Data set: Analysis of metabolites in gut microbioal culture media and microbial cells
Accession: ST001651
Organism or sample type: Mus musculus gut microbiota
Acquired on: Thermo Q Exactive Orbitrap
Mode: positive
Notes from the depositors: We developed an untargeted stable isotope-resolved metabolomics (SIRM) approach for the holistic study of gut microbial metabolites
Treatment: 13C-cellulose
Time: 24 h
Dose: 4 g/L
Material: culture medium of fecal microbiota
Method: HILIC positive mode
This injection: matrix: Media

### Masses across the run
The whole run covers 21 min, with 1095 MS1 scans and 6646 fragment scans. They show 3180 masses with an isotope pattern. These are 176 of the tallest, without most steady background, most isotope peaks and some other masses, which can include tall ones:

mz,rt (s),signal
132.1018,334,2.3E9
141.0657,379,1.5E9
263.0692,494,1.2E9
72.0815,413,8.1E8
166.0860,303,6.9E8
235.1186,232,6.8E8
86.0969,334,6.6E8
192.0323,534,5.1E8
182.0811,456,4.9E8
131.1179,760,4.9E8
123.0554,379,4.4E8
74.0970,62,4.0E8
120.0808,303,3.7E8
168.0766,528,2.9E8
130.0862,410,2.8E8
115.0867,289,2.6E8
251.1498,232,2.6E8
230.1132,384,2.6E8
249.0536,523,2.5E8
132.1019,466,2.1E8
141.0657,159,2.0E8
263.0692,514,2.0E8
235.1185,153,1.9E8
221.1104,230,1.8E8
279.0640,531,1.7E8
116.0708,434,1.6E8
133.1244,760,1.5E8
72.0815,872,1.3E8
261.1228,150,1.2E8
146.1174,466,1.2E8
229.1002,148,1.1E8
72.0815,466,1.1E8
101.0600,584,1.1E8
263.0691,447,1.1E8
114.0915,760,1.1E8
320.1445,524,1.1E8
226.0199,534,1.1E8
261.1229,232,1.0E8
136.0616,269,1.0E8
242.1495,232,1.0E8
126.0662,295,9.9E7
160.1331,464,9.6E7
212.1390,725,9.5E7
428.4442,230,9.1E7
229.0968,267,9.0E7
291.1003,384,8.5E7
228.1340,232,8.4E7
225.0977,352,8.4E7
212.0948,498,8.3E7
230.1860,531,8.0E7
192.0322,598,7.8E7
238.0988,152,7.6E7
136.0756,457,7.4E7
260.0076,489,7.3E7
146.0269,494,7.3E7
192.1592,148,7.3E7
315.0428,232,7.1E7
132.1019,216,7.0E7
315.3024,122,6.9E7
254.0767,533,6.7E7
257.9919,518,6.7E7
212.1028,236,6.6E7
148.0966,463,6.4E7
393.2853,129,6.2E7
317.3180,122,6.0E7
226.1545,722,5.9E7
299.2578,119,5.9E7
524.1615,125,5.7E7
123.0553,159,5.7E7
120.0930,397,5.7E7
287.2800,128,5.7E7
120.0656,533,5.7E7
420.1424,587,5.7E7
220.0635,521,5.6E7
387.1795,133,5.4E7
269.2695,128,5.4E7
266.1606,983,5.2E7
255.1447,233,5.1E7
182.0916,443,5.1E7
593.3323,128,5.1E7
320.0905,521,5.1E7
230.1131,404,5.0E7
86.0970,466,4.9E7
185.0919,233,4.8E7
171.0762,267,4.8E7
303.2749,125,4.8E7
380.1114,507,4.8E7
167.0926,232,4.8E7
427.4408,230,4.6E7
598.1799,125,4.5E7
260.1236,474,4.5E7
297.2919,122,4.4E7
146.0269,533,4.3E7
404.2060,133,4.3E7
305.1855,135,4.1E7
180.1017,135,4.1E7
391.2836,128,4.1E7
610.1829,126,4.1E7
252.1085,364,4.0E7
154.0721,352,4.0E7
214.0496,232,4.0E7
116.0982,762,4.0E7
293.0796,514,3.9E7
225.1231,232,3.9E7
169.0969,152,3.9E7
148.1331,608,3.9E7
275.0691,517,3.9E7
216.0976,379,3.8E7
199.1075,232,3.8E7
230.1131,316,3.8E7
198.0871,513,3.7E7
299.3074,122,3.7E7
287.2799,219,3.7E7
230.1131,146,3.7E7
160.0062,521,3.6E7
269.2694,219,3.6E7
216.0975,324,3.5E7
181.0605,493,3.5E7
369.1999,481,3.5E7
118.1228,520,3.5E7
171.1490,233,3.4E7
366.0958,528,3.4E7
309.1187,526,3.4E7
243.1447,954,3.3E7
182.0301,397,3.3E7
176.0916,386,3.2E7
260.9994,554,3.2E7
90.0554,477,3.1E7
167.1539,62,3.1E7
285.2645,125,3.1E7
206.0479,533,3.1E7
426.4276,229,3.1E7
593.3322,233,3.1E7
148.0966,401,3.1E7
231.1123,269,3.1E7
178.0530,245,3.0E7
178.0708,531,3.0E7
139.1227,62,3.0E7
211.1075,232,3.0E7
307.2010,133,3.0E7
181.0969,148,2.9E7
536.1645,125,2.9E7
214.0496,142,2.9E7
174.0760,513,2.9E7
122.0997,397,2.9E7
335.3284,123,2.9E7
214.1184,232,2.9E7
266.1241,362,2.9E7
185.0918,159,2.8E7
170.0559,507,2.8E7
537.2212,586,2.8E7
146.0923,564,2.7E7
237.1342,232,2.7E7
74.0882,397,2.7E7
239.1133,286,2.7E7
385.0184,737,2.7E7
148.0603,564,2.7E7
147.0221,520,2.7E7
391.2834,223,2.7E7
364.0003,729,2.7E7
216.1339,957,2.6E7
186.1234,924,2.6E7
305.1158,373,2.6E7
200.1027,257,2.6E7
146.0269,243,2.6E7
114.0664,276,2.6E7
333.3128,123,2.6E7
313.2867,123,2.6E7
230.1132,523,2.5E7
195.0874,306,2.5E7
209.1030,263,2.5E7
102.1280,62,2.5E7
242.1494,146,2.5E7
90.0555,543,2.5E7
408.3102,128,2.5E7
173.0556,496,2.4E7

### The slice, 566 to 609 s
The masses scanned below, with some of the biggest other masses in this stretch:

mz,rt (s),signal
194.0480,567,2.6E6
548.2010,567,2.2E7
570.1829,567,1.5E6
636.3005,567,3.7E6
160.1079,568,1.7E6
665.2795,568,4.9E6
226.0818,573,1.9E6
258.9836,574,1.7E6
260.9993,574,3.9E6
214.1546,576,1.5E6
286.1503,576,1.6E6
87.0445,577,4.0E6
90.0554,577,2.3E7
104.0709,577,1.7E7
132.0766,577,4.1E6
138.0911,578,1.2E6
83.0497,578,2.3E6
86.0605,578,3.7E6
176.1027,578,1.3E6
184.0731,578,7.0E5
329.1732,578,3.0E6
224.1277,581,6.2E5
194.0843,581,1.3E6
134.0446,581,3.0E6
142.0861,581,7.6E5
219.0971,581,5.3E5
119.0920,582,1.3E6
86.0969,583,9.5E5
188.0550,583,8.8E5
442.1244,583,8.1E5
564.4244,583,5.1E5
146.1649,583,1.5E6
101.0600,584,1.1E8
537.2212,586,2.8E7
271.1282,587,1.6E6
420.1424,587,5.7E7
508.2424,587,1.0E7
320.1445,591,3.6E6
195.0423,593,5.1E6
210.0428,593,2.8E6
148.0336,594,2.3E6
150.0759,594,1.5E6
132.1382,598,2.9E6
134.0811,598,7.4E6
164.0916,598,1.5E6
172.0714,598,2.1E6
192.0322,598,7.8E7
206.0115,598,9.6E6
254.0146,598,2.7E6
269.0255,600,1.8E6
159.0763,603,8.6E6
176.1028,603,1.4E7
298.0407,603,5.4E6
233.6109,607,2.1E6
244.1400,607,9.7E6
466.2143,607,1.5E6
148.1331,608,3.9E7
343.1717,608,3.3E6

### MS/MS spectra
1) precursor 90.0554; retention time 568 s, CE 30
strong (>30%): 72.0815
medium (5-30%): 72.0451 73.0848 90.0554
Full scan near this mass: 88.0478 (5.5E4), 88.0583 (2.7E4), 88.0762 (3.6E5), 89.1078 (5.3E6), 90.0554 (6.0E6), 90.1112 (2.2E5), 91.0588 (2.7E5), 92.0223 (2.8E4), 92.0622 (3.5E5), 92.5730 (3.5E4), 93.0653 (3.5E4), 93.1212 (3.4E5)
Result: The ion is C3H8NO2+. Much of the strong signal is not assigned to this ion.

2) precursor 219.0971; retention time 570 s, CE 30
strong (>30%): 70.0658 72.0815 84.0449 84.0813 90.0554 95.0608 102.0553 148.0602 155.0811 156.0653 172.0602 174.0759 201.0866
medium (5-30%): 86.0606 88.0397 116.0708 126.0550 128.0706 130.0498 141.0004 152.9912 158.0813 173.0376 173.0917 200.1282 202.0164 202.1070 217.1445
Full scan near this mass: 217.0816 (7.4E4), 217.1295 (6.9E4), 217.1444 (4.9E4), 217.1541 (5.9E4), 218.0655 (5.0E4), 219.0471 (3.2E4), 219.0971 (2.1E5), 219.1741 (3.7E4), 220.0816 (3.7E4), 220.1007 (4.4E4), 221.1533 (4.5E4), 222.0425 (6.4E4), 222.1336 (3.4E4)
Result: Assigned product ions: 174.0759 C7H12NO4+, 90.0554 C3H8NO2+, 84.0449 C4H6NO+, 72.0815 C4H10N+. Likely formula C8H14N2O5 ([M+H]+, ion C8H15N2O5+). Confidence 0.98.
Candidates for C8H14N2O5 [M+H]+, with the chance of each: CC(NC(=O)CCC(N)C(=O)O)C(=O)O, p=0.07; r-glutamyl alanine, CC(NC(=O)C(N)CCC(=O)O)C(=O)O, p=0.03; Alanine glutamate, CC(N)C(=O)NC(CCC(=O)O)C(=O)O, p=0.03; none of these, p=0.87

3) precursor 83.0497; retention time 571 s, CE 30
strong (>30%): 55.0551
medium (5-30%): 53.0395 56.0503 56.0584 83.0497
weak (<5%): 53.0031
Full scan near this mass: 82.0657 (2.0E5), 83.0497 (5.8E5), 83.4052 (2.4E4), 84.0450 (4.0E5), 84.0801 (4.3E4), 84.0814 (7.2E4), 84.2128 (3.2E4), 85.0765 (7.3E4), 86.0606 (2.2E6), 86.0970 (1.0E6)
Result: Assigned ions: 55.0551 C4H7+, 53.0395 C4H5+. The ion is C5H7O+. Confidence 1.00.

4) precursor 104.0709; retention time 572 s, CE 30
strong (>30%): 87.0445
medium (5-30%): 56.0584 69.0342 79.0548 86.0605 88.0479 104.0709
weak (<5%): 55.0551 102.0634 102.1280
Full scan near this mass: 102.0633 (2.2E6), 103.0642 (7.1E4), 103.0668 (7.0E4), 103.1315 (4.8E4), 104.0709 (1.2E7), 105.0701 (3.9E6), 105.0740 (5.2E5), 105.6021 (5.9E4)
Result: The ion is C4H10NO2+. Possibly formed in the source. Confidence 0.97.

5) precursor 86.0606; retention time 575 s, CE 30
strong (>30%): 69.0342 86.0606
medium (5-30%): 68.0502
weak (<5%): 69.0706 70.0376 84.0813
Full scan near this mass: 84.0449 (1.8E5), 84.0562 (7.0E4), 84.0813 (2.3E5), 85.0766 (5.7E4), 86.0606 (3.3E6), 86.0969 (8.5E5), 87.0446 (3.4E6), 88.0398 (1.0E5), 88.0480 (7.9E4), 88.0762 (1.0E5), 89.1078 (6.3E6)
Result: Peaks explained: 69.0342 C4H5O+, 68.0502 C4H6N+. The ion is C4H8NO+. Confidence 1.00.

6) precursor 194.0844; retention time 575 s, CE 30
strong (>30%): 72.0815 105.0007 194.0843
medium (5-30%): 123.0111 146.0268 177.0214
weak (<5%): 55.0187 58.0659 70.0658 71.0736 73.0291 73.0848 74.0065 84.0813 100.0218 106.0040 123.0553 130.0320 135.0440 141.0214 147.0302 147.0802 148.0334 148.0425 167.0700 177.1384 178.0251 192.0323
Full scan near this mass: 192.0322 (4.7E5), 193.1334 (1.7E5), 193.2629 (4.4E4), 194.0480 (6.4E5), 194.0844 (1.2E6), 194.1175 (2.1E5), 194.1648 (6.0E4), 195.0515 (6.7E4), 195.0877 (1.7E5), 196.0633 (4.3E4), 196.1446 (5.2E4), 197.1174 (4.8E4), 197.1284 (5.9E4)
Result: Likely formula C7H17NO4S ([M+H-H2O]+, ion C7H16NO3S+). A better scan would help confirm this. Confidence 0.71.
Candidates for C7H17NO4S [M+H-H2O]+, with the chance of each: 3-[2-hydroxypropyl(methyl)amino]propane-1-sulfonic acid, CC(O)CN(C)CCCS(=O)(=O)O, p=0.32; none of these, p=0.68

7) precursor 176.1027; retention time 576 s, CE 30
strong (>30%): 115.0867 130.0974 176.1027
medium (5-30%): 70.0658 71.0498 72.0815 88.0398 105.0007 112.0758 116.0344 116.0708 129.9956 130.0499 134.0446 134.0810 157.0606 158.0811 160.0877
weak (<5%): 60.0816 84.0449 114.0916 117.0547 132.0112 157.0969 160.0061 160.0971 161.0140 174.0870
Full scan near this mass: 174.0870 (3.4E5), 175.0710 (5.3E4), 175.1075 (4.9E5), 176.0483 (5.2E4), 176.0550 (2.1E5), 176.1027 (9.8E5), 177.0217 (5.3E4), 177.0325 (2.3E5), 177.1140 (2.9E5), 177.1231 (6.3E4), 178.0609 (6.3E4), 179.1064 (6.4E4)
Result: Fragment formulas: 130.0974 C5H12N3O+, 116.0708 C5H10NO2+, 115.0867 C5H11N2O+. Likely formula C6H13N3O3 ([M+H]+, ion C6H14N3O3+). Confidence 0.94.
Candidates for C6H13N3O3 [M+H]+, with the chance of each: 5-Guanidino-2-hydroxypentanoic acid, N=C(N)NCCCC(O)C(=O)O, p=0.12; none of these, p=0.88

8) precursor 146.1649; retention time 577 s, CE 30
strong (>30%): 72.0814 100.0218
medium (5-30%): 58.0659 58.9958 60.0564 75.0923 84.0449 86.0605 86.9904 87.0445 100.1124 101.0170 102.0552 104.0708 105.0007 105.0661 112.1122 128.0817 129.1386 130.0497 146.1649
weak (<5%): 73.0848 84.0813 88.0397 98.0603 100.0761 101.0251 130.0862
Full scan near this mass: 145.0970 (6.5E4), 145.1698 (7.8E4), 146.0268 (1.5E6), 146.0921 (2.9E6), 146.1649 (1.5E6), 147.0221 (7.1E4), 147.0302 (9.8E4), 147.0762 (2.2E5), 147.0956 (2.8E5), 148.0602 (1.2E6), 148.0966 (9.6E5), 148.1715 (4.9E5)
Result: Fragments: 129.1386 C7H17N2+, 100.1124 C6H14N+, 75.0923 C3H11N2+, 72.0814 C4H10N+, 58.0659 C3H8N+. The ion is C7H20N3+. The spectrum may be mixed.

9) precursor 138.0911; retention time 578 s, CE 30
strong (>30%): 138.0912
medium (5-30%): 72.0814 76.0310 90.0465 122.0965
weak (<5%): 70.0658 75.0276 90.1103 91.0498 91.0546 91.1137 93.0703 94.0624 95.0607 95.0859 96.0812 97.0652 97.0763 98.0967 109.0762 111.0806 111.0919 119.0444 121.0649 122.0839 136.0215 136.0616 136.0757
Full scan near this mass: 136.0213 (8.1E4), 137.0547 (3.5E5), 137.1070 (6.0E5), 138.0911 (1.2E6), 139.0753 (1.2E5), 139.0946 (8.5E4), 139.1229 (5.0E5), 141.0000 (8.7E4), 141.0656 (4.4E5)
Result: Assigned ions: 121.0649 C8H9O+, 96.0812 C6H10N+, 93.0703 C7H9+, 72.0814 C4H10N+. Likely formula C8H11NO ([M+H]+, ion C8H12NO+). Confidence 0.77.

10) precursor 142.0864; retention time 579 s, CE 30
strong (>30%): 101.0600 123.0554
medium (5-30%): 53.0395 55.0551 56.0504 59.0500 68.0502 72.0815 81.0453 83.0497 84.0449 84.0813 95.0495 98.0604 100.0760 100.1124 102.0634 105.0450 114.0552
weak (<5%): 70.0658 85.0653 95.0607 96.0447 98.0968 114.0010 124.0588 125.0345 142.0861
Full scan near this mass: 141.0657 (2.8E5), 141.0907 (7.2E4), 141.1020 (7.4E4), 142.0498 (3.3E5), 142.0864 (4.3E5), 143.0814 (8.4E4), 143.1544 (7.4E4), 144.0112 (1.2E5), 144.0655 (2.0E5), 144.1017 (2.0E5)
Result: Fragment formulas: 101.0600 C5H9O2+, 55.0551 C4H7+. The ion is C7H12NO2+. Confidence 0.99.

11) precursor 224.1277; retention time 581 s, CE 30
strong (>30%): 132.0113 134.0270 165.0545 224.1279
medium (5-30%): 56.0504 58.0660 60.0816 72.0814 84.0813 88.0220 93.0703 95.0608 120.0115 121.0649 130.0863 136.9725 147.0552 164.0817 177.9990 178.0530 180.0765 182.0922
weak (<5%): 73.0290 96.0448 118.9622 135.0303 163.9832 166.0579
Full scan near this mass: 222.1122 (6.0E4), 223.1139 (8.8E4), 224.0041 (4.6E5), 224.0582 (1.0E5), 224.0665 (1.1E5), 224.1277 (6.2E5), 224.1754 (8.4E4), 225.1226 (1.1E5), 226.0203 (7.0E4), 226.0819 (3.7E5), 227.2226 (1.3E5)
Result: Mass differences fit C3H9N to 165.0545. Assigned ions: 165.0545 C9H9O3+, 130.0863 C6H12NO2+, 121.0649 C8H9O+, 93.0703 C7H9+, 84.0813 C5H10N+, 56.0504 C3H6N+. Ion formula probably C12H18NO3+. The spectrum may be mixed.

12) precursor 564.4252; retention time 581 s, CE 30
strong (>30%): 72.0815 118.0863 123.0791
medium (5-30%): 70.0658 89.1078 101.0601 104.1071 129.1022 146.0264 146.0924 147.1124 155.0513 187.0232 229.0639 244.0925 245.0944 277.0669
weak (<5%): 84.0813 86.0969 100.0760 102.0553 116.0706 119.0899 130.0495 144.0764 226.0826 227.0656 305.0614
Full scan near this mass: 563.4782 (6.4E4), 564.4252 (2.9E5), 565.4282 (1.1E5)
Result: Fragments with one fitting formula: 147.1124 C6H15N2O2+, 118.0863 C5H12NO2+, 101.0601 C5H9O2+, 89.1078 C4H13N2+, 72.0815 C4H10N+. No formula scored well. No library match.

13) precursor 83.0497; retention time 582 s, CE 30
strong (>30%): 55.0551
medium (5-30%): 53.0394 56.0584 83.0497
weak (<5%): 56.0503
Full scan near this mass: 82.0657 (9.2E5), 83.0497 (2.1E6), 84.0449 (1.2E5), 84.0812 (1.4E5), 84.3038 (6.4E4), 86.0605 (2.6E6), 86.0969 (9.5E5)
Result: Assigned product ions: 55.0551 C4H7+, 53.0394 C4H5+. The ion is C5H7O+. Confidence 1.00.

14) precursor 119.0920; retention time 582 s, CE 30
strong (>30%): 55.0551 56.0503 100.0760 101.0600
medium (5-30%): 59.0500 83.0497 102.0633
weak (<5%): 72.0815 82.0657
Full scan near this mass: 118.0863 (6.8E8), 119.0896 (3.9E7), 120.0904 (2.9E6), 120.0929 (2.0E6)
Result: No formula scored well. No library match.

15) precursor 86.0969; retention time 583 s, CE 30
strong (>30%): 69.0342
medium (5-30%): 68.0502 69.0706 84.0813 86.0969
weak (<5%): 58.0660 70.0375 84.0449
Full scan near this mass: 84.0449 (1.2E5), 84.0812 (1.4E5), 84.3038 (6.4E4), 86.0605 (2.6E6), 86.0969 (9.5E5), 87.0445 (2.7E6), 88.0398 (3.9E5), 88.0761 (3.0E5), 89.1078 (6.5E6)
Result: Ion formula probably C5H12N+. A better scan would help confirm this. Much of the strong signal is not assigned to this ion. The spectrum may be mixed.

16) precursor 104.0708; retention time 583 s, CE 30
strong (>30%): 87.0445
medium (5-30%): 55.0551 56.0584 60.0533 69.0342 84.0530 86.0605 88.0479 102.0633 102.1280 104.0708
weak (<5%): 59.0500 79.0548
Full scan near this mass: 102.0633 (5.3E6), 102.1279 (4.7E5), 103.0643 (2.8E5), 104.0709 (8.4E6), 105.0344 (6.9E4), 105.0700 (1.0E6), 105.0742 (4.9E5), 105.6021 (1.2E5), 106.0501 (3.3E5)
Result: Assigned product ions: 87.0445 C4H7O2+, 86.0605 C4H8NO+, 69.0342 C4H5O+, 59.0500 C3H7O+. The ion is C4H10NO2+. Confidence 0.95.

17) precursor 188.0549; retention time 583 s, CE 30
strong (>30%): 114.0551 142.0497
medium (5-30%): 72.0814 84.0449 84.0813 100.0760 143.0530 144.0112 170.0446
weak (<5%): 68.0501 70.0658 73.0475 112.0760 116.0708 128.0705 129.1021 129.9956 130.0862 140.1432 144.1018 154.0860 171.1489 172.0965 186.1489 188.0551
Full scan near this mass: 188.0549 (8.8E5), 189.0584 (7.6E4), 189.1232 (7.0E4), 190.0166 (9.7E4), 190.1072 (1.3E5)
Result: Assigned ions: 142.0497 C6H8NO3+, 114.0551 C5H8NO2+. Likely formula C7H9NO5 ([M+H]+, ion C7H10NO5+). Confidence 0.86. Likely class: Carboxylic acids and derivatives.
Candidates for C7H9NO5 [M+H]+, with the chance of each: 1-(carboxymethyl)-5-oxopyrrolidine-2-carboxylic acid, O=C(O)CN1C(=O)CCC1C(=O)O, p=0.51; O=C(O)C(=O)C1CNC(C(=O)O)C1 (in silico), p=0.04; none of these, p=0.45

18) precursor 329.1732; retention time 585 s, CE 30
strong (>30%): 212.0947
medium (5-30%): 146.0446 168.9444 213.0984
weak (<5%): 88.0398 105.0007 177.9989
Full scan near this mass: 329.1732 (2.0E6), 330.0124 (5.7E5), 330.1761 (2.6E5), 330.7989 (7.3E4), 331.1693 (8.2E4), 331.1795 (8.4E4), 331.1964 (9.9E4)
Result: Tentative formulas, best first: C14H26N4O3P+ 0.34. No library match.

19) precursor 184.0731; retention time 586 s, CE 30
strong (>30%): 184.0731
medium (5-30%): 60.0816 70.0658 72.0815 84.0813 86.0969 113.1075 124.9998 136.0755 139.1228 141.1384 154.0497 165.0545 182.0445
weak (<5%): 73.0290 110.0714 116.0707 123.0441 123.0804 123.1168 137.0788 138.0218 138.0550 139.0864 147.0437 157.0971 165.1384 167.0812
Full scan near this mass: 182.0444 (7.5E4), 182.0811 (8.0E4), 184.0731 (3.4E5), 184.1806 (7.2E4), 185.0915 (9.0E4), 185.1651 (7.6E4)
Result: Fragment formulas: 124.9998 C2H6O4P+, 86.0969 C5H12N+, 72.0815 C4H10N+. The ion is C5H15NO4P+. Confidence 0.97. Likely class: Organic phosphoric acids and derivatives.

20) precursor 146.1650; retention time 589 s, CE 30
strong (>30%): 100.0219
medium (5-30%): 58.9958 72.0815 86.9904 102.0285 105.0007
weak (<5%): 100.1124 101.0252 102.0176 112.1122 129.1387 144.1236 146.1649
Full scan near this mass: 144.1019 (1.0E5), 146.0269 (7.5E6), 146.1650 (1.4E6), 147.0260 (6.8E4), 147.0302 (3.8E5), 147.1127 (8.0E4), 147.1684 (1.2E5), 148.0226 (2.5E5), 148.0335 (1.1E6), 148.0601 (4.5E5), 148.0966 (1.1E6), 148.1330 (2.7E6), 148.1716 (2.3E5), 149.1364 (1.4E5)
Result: The ion is C7H20N3+. Much of the strong signal is not assigned to this ion. The spectrum may be mixed.

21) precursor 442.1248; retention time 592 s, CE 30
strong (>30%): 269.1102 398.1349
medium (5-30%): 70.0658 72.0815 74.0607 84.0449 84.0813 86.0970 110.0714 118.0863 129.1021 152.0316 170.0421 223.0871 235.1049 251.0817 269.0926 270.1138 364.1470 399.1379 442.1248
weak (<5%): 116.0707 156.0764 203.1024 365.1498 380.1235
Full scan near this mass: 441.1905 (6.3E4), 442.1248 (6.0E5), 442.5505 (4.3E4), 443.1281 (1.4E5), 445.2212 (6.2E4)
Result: Mass differences fit CO2 to 398.1349. Likely formula C16H25N3O8S ([M+Na]+, ion C16H25N3NaO8S+). Confidence 0.88. Likely class: Carboxylic acids and derivatives. Another ion of the same compound would help confirm this.

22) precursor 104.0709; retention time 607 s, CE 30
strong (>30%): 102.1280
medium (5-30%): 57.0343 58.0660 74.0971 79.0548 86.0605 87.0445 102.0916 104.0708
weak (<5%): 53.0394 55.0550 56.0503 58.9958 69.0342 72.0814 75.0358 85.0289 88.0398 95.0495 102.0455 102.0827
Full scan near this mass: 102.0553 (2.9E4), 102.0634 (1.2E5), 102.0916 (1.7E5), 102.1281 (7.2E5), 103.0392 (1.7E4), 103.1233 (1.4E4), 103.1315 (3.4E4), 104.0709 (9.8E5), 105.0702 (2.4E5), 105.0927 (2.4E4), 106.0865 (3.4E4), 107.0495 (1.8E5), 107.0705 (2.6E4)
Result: Mass differences fit NH3 to 87.0445, H2O to 86.0605, CH2O2 to 58.0660. Fragment formulas: 87.0445 C4H7O2+, 86.0605 C4H8NO+, 58.0660 C3H8N+. Ion formula probably C4H10NO2+. Possibly formed in the source. Much of the strong signal is not assigned to this ion.

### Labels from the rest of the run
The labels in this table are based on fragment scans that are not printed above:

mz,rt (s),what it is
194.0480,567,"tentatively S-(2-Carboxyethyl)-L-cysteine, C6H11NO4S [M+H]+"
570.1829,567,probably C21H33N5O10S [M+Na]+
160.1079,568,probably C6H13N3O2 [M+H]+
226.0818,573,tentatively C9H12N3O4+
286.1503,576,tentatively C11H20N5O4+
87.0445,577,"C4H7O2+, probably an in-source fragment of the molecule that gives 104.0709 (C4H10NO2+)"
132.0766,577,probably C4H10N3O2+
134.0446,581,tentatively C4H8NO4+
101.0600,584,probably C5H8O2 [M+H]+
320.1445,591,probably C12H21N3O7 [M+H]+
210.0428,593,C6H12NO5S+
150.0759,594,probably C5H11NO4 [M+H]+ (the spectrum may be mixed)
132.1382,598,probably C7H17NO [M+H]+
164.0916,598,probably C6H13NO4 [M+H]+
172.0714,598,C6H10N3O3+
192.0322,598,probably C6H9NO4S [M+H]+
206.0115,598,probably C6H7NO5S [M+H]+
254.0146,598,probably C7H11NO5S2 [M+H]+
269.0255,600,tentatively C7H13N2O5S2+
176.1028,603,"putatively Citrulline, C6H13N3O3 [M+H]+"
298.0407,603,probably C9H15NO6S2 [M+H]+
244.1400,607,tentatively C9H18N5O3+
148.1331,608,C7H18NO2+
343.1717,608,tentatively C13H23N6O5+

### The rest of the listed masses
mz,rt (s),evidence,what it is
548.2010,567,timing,probably [M+H]+ of the molecule that gives 570.1829 (C21H33N5O10S)
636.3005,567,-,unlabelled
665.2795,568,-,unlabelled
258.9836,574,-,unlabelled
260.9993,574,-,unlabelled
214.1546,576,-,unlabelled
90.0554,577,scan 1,probably C3H8NO2+ (the spectrum may be mixed)
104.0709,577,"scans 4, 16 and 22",C4H10NO2+
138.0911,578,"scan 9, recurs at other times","probably C8H11NO [M+H]+ (perhaps background, or a peak's tail)"
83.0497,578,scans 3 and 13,C5H7O+
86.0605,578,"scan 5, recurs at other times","C4H8NO+ (perhaps background, or a peak's tail)"
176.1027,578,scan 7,probably C6H13N3O3 [M+H]+
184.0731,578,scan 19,C5H15NO4P+
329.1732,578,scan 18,unlabelled
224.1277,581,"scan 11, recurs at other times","tentatively C12H18NO3+ (the spectrum may be mixed) (perhaps background, or a peak's tail)"
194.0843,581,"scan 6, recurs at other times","probably C7H17NO4S [M+H-H2O]+ (perhaps background, or a peak's tail)"
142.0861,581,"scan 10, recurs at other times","C7H12NO2+ (perhaps background, or a peak's tail)"
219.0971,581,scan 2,probably C8H14N2O5 [M+H]+
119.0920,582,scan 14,unlabelled
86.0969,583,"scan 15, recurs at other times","tentatively C5H12N+ (the spectrum may be mixed) (perhaps background, or a peak's tail)"
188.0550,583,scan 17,probably C7H9NO5 [M+H]+
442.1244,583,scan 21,probably C16H25N3O8S [M+Na]+
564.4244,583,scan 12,unlabelled
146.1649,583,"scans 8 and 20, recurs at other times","probably C7H20N3+ (the spectrum may be mixed) (perhaps background, or a peak's tail)"
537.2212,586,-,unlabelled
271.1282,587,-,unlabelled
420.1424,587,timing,probably [M+H]+ of the molecule that gives 442.1244 (C16H25N3O8S)
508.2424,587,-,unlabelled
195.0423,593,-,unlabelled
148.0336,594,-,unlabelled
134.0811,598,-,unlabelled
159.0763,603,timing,probably [M+H-NH3]+ of the molecule that gives 176.1028 (putatively Citrulline)
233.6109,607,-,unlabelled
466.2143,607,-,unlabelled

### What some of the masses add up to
- At 567 s, 2 masses probably come from one molecule, C21H33N5O10S: 570.1829 [M+Na]+ and 548.2010 [M+H]+.
- At 583 s, 2 masses probably come from one molecule, C16H25N3O8S: 442.1244 [M+Na]+ and 420.1424 [M+H]+.
- At 603 s, 2 masses probably come from one molecule, putatively Citrulline (C6H13N3O3): 176.1028 [M+H]+ and 159.0763 [M+H-NH3]+.